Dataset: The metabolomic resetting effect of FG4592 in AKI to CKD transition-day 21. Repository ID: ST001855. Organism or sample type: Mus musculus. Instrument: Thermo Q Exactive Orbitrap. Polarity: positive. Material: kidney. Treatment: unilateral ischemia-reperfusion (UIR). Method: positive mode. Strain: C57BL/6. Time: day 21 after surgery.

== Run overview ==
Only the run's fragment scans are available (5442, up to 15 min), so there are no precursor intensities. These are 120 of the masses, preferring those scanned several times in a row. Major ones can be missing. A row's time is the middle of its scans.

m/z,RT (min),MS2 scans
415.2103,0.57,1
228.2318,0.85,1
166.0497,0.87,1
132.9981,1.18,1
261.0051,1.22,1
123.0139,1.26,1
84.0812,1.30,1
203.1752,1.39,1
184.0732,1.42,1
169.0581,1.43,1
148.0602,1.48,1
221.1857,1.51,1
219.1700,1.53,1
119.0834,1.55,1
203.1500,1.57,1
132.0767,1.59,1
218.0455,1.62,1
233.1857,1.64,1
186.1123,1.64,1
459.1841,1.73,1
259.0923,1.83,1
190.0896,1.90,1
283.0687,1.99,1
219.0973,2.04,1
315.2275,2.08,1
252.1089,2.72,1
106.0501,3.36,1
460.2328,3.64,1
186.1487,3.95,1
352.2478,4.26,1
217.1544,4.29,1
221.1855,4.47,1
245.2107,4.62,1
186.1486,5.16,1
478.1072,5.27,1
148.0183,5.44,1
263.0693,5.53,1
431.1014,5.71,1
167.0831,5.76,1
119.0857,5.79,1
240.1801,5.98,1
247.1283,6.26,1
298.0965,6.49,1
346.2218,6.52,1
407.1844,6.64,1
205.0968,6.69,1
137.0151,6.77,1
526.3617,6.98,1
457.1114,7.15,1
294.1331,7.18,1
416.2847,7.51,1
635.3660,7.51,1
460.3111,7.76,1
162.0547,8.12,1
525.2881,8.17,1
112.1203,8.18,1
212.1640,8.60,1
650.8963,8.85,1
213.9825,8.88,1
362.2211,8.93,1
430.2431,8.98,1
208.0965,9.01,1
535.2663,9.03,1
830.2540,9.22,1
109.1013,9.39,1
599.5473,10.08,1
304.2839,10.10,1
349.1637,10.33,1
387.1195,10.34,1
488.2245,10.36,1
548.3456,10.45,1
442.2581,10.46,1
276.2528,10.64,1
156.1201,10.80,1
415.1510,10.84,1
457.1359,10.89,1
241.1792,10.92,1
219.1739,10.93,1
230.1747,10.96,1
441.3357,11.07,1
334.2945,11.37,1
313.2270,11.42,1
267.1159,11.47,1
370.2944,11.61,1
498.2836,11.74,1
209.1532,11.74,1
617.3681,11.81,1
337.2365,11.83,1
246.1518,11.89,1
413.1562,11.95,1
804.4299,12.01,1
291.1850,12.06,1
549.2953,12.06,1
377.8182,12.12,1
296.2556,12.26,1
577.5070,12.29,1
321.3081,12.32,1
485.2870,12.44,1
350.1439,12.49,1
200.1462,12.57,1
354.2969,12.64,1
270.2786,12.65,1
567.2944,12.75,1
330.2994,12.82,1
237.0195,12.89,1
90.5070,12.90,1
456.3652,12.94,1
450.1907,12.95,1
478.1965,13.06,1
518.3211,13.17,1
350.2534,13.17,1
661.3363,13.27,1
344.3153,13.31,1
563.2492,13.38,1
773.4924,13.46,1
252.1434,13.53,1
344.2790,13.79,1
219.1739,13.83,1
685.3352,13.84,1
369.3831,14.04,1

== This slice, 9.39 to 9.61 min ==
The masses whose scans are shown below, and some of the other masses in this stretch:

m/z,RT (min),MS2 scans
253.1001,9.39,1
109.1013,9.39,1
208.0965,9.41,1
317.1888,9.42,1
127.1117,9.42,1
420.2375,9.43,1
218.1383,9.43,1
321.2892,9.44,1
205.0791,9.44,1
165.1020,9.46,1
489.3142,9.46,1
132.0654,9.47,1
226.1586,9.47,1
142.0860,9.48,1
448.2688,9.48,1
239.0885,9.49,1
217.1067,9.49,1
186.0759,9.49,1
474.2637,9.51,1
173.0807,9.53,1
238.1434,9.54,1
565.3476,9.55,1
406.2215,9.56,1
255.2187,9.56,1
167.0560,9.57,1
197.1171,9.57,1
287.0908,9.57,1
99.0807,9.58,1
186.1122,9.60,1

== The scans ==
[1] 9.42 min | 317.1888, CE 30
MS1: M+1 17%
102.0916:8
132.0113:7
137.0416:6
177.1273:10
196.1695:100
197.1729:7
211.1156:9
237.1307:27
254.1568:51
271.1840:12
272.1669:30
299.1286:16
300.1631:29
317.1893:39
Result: Likely formula C15H28N2O3S ([M+H]+, ion C15H29N2O3S+). Confidence 0.76. Class: Carboxylic acids and derivatives.
Assigned peaks: 317.1893: C15H29N2O3S+ (precursor) | 300.1631: C15H26NO3S+ loss of NH3 | 271.1840: C14H27N2OS+ loss of CH2O2 | 237.1307: C14H21OS+ | 211.1156: C12H19OS+ | 196.1695: C12H22NO+ | 177.1273: C12H17O+ | 137.0416: C8H9S+ | 132.0113: C4H6NO2S+ | 102.0916: C5H12NO+

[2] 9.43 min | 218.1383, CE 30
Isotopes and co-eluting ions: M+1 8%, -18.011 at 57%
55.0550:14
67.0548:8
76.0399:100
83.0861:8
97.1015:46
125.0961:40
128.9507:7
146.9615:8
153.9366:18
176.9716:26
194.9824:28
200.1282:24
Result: The ion is C10H20NO4+. Confidence 1.00.
Assigned peaks: 200.1282: C10H18NO3+ loss of H2O | 125.0961: C8H13O+ loss of C2H7NO3 | 97.1015: C7H13+ | 83.0861: C6H11+ | 76.0399: C2H6NO2+ | 67.0548: C5H7+ | 55.0550: C4H7+

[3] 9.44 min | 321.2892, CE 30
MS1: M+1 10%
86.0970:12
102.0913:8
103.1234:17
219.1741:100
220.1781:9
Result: Likely formula C20H36N2O ([M+H]+, ion C20H37N2O+). Confidence 0.90. Class: Benzene and substituted derivatives.
Structure candidates for C20H36N2O [M+H]+, most likely first: CC(C)(C)c1cc(CNCCCCCN)cc(C(C)(C)C)c1O (in silico) (0.09) | CN(C)CCCNCc1cc(C(C)(C)C)c(O)c(C(C)(C)C)c1 (in silico) (0.06) | none of these (0.85)
Assigned peaks: 219.1741: C15H23O+ | 103.1234: C5H15N2+ | 102.0913: C5H12NO+ | 86.0970: C5H12N+

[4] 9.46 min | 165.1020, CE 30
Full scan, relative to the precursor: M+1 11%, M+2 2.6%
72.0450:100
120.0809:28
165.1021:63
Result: The ion is C9H13N2O+. Confidence 1.00.
Assigned peaks: 165.1021: C9H13N2O+ (precursor) | 120.0809: C8H10N+ loss of CH3NO | 72.0450: C3H6NO+ loss of C6H7N

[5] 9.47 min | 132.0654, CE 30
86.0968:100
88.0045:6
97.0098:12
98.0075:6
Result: Best ion formula, uncertain: C5H10NO3+. Much of the strong signal is not assigned to this ion. The spectrum may be mixed.

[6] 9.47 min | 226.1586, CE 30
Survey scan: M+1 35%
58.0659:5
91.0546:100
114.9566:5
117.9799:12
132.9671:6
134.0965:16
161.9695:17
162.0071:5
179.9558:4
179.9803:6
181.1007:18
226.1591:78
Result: The ion is C16H20N+. Confidence 1.00.
Assigned peaks: 226.1591: C16H20N+ (precursor) | 181.1007: C14H13+ loss of C2H7N | 134.0965: C9H12N+ loss of C7H8 | 91.0546: C7H7+ | 58.0659: C3H8N+

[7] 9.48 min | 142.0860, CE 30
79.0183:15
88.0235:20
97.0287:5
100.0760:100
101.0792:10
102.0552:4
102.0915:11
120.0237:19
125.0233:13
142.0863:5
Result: Likely formula C7H11NO2 ([M+H]+, ion C7H12NO2+). Confidence 0.80. The spectrum may be mixed.
Assigned peaks: 142.0863: C7H12NO2+ (precursor) | 102.0552: C4H8NO2+ loss of C3H4 | 100.0760: C5H10NO+ loss of C2H2O | 97.0287: C5H5O2+ loss of C2H7N | 79.0183: C5H3O+

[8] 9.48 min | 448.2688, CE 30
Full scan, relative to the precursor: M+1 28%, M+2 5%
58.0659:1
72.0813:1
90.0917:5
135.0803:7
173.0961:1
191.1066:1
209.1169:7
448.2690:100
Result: Best ion formula, uncertain: C25H38NO6+. Confidence 0.85. Class: Benzene and substituted derivatives.
Structure candidates for C25H38NO6 [M]+, most likely first: CC(C)(c1ccc(OCC(O)CO)cc1)c1ccc(OCC(O)C[N+](C)(C)CCO)cc1 (in silico) (0.17) | none of these (0.83)
Assigned peaks: 448.2690: C25H38NO6+ (precursor) | 209.1169: C12H17O3+ | 191.1066: C12H15O2+ | 173.0961: C12H13O+ | 135.0803: C9H11O+ | 90.0917: C4H12NO+ | 72.0813: C4H10N+ | 58.0659: C3H8N+

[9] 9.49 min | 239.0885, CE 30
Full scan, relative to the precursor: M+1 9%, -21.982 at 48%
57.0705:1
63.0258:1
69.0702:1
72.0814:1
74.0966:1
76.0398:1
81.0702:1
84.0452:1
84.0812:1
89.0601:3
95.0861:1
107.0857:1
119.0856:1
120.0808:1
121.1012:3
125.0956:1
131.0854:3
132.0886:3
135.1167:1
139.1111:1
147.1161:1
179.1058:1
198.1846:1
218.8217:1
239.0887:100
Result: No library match. Formula: undetermined. By mass alone: 120.0808 C8H10N+, 107.0857 C8H11+, 95.0861 C7H11+, 89.0601 C4H9O2+, 81.0702 C6H9+, 76.0398 C2H6NO2+, 69.0702 C5H9+, 57.0705 C4H9+.

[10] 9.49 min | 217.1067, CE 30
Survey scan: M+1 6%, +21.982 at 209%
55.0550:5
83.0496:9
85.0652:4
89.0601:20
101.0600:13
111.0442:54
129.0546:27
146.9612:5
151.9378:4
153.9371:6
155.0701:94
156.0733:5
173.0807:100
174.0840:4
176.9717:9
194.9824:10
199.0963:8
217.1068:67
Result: [M+H]+ of C10H16O5; best candidate, uncertain: Lactone G (AA-DEG), O=C1CCCCC(=O)OCCOCCO1. Confidence 0.62.
Structure candidates for C10H16O5 [M+H]+, most likely first: Lactone G (AA-DEG), O=C1CCCCC(=O)OCCOCCO1 (0.62) | none of these (0.38)
Assigned peaks: 217.1068: C10H17O5+ (precursor) | 199.0963: C10H15O4+ loss of H2O | 173.0807: C8H13O4+ loss of C2H4O | 155.0701: C8H11O3+ loss of C2H6O2 | 129.0546: C6H9O3+ loss of C4H8O2 | 111.0442: C6H7O2+ | 101.0600: C5H9O2+ | 89.0601: C4H9O2+ | 85.0652: C5H9O+ | 83.0496: C5H7O+ | 55.0550: C4H7+

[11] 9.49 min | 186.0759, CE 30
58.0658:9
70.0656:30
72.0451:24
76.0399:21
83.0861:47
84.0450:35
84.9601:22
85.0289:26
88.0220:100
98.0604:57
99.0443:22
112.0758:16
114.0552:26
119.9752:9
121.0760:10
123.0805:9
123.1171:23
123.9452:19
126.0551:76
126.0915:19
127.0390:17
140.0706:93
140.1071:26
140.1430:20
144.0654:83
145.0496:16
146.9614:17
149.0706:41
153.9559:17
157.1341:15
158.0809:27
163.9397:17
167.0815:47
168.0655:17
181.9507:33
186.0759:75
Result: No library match. Formula: undetermined. Neutral losses: C2H2O to 144.0654, CH2O2 to 140.0706, C2H4O2 to 126.0551. By mass alone: 168.0655 C8H10NO3+, 144.0654 C6H10NO3+, 140.0706 C7H10NO2+, 127.0390 C6H7O3+, 126.0915 C7H12NO+, 126.0551 C6H8NO2+, 123.0805 C8H11O+, 121.0760 C7H9N2+, 114.0552 C5H8NO2+, 112.0758 C6H10NO+, 99.0443 C5H7O2+, 98.0604 C5H8NO+, 85.0289 C4H5O2+, 84.0450 C4H6NO+, 83.0861 C6H11+, 76.0399 C2H6NO2+, 72.0451 C3H6NO+, 70.0656 C4H8N+. The spectrum may be mixed.

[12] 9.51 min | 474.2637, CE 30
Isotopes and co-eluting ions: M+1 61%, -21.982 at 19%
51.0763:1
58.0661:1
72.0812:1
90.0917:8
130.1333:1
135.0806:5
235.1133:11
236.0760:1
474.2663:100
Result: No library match. Formula: undetermined. By mass alone: 135.0806 C9H11O+, 90.0917 C4H12NO+, 72.0812 C4H10N+.

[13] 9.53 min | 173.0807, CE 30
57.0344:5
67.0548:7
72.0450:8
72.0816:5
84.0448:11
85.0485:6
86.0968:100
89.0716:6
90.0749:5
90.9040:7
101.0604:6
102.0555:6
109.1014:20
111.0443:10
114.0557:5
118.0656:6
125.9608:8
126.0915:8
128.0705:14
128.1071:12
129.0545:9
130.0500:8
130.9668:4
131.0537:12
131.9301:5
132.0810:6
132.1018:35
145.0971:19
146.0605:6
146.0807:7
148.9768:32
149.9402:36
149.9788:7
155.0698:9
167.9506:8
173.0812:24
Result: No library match. Formula: undetermined. By mass alone: 130.0500 C5H8NO3+, 129.0545 C6H9O3+, 128.0705 C6H10NO2+, 114.0557 C5H8NO2+, 111.0443 C6H7O2+, 102.0555 C4H8NO2+, 101.0604 C5H9O2+, 67.0548 C5H7+. The spectrum may be mixed.

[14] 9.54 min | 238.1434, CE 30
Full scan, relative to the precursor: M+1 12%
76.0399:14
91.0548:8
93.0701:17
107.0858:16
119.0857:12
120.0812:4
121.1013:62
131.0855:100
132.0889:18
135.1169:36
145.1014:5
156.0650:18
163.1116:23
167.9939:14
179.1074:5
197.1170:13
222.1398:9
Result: The ion is C13H20NO3+. Confidence 0.95. Class: Carboxylic acids and derivatives.
Assigned peaks: 197.1170: C11H17O3+ loss of C2H3N | 179.1074: C11H15O2+ loss of C2H5NO | 163.1116: C11H15O+ loss of C2H5NO2 | 156.0650: C7H10NO3+ loss of C6H10 | 145.1014: C11H13+ loss of C2H7NO3 | 135.1169: C10H15+ | 131.0855: C10H11+ | 121.1013: C9H13+ | 120.0812: C8H10N+ | 119.0857: C9H11+ | 107.0858: C8H11+ | 93.0701: C7H9+ | 91.0548: C7H7+ | 76.0399: C2H6NO2+

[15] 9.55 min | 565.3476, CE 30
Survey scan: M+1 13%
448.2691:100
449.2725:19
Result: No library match. Formula: undetermined.

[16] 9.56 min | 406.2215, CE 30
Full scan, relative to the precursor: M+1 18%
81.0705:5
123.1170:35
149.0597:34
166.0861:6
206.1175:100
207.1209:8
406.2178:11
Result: Best ion formula, uncertain: C22H32NO6+. Confidence 0.77.
Assigned peaks: 206.1175: C12H16NO2+ | 166.0861: C9H12NO2+ | 149.0597: C9H9O2+ | 123.1170: C9H15+ | 81.0705: C6H9+

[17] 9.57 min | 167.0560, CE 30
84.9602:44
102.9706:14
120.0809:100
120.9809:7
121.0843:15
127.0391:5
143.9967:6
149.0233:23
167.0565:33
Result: Best ion formula, uncertain: C6H7N4O2+. This spectrum alone may not be enough to confirm it. Much of the strong signal is not assigned to this ion. The spectrum may be mixed.

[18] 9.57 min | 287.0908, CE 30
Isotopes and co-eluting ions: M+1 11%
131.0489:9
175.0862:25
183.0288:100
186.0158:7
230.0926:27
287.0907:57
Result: Likely formula C16H14O5 ([M+H]+, ion C16H15O5+). This scan alone may not settle the call. Confidence 0.89.
Assigned peaks: 287.0907: C16H15O5+ (precursor) | 183.0288: C8H7O5+ | 131.0489: C9H7O+

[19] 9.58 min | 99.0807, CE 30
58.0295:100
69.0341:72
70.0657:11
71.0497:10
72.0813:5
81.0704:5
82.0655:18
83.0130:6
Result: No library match. Formula: undetermined. By mass alone: 71.0497 C4H7O+, 70.0657 C4H8N+, 69.0341 C4H5O+. The spectrum may be mixed.

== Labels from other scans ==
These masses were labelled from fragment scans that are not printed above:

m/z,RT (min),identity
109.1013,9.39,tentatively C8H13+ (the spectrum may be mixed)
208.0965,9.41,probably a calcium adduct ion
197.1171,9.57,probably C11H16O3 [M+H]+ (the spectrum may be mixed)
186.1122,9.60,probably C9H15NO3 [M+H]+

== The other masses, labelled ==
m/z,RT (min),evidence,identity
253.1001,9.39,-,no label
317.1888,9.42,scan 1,probably C15H28N2O3S [M+H]+
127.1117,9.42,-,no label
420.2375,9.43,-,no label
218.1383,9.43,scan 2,C10H20NO4+
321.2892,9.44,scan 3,probably C20H36N2O [M+H]+
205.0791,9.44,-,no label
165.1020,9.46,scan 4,C9H13N2O+
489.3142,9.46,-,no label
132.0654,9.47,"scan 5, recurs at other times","tentatively C5H10NO3+ (the spectrum may be mixed) (perhaps background, or a peak's tail)"
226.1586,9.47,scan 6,C16H20N+
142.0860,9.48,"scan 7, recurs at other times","probably C7H11NO2 [M+H]+ (the spectrum may be mixed) (perhaps background, or a peak's tail)"
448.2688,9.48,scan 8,tentatively C25H38NO6+
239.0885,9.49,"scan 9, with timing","probably [M+Na]+ of the molecule that gives 217.1067 (tentatively Lactone G (AA-DEG)), usually a lab contaminant"
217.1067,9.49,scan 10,"tentatively Lactone G (AA-DEG), C10H16O5 [M+H]+, usually a lab contaminant"
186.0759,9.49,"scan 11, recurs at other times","no label (perhaps background, or a peak's tail)"
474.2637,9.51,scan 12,no label
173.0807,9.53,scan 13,no label
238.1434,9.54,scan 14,C13H20NO3+
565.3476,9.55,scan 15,no label
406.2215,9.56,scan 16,tentatively C22H32NO6+
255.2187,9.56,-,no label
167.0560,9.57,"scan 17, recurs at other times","tentatively C6H7N4O2+ (the spectrum may be mixed) (perhaps background, or a peak's tail)"
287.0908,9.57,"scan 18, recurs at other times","probably C16H14O5 [M+H]+ (perhaps background, or a peak's tail)"
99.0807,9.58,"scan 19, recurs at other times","no label (perhaps background, or a peak's tail)"

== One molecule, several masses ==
- At 9.49 min, 2 masses probably come from one molecule, tentatively Lactone G (AA-DEG) (C10H16O5), usually a lab contaminant: 217.1067 [M+H]+ and 239.0885 [M+Na]+.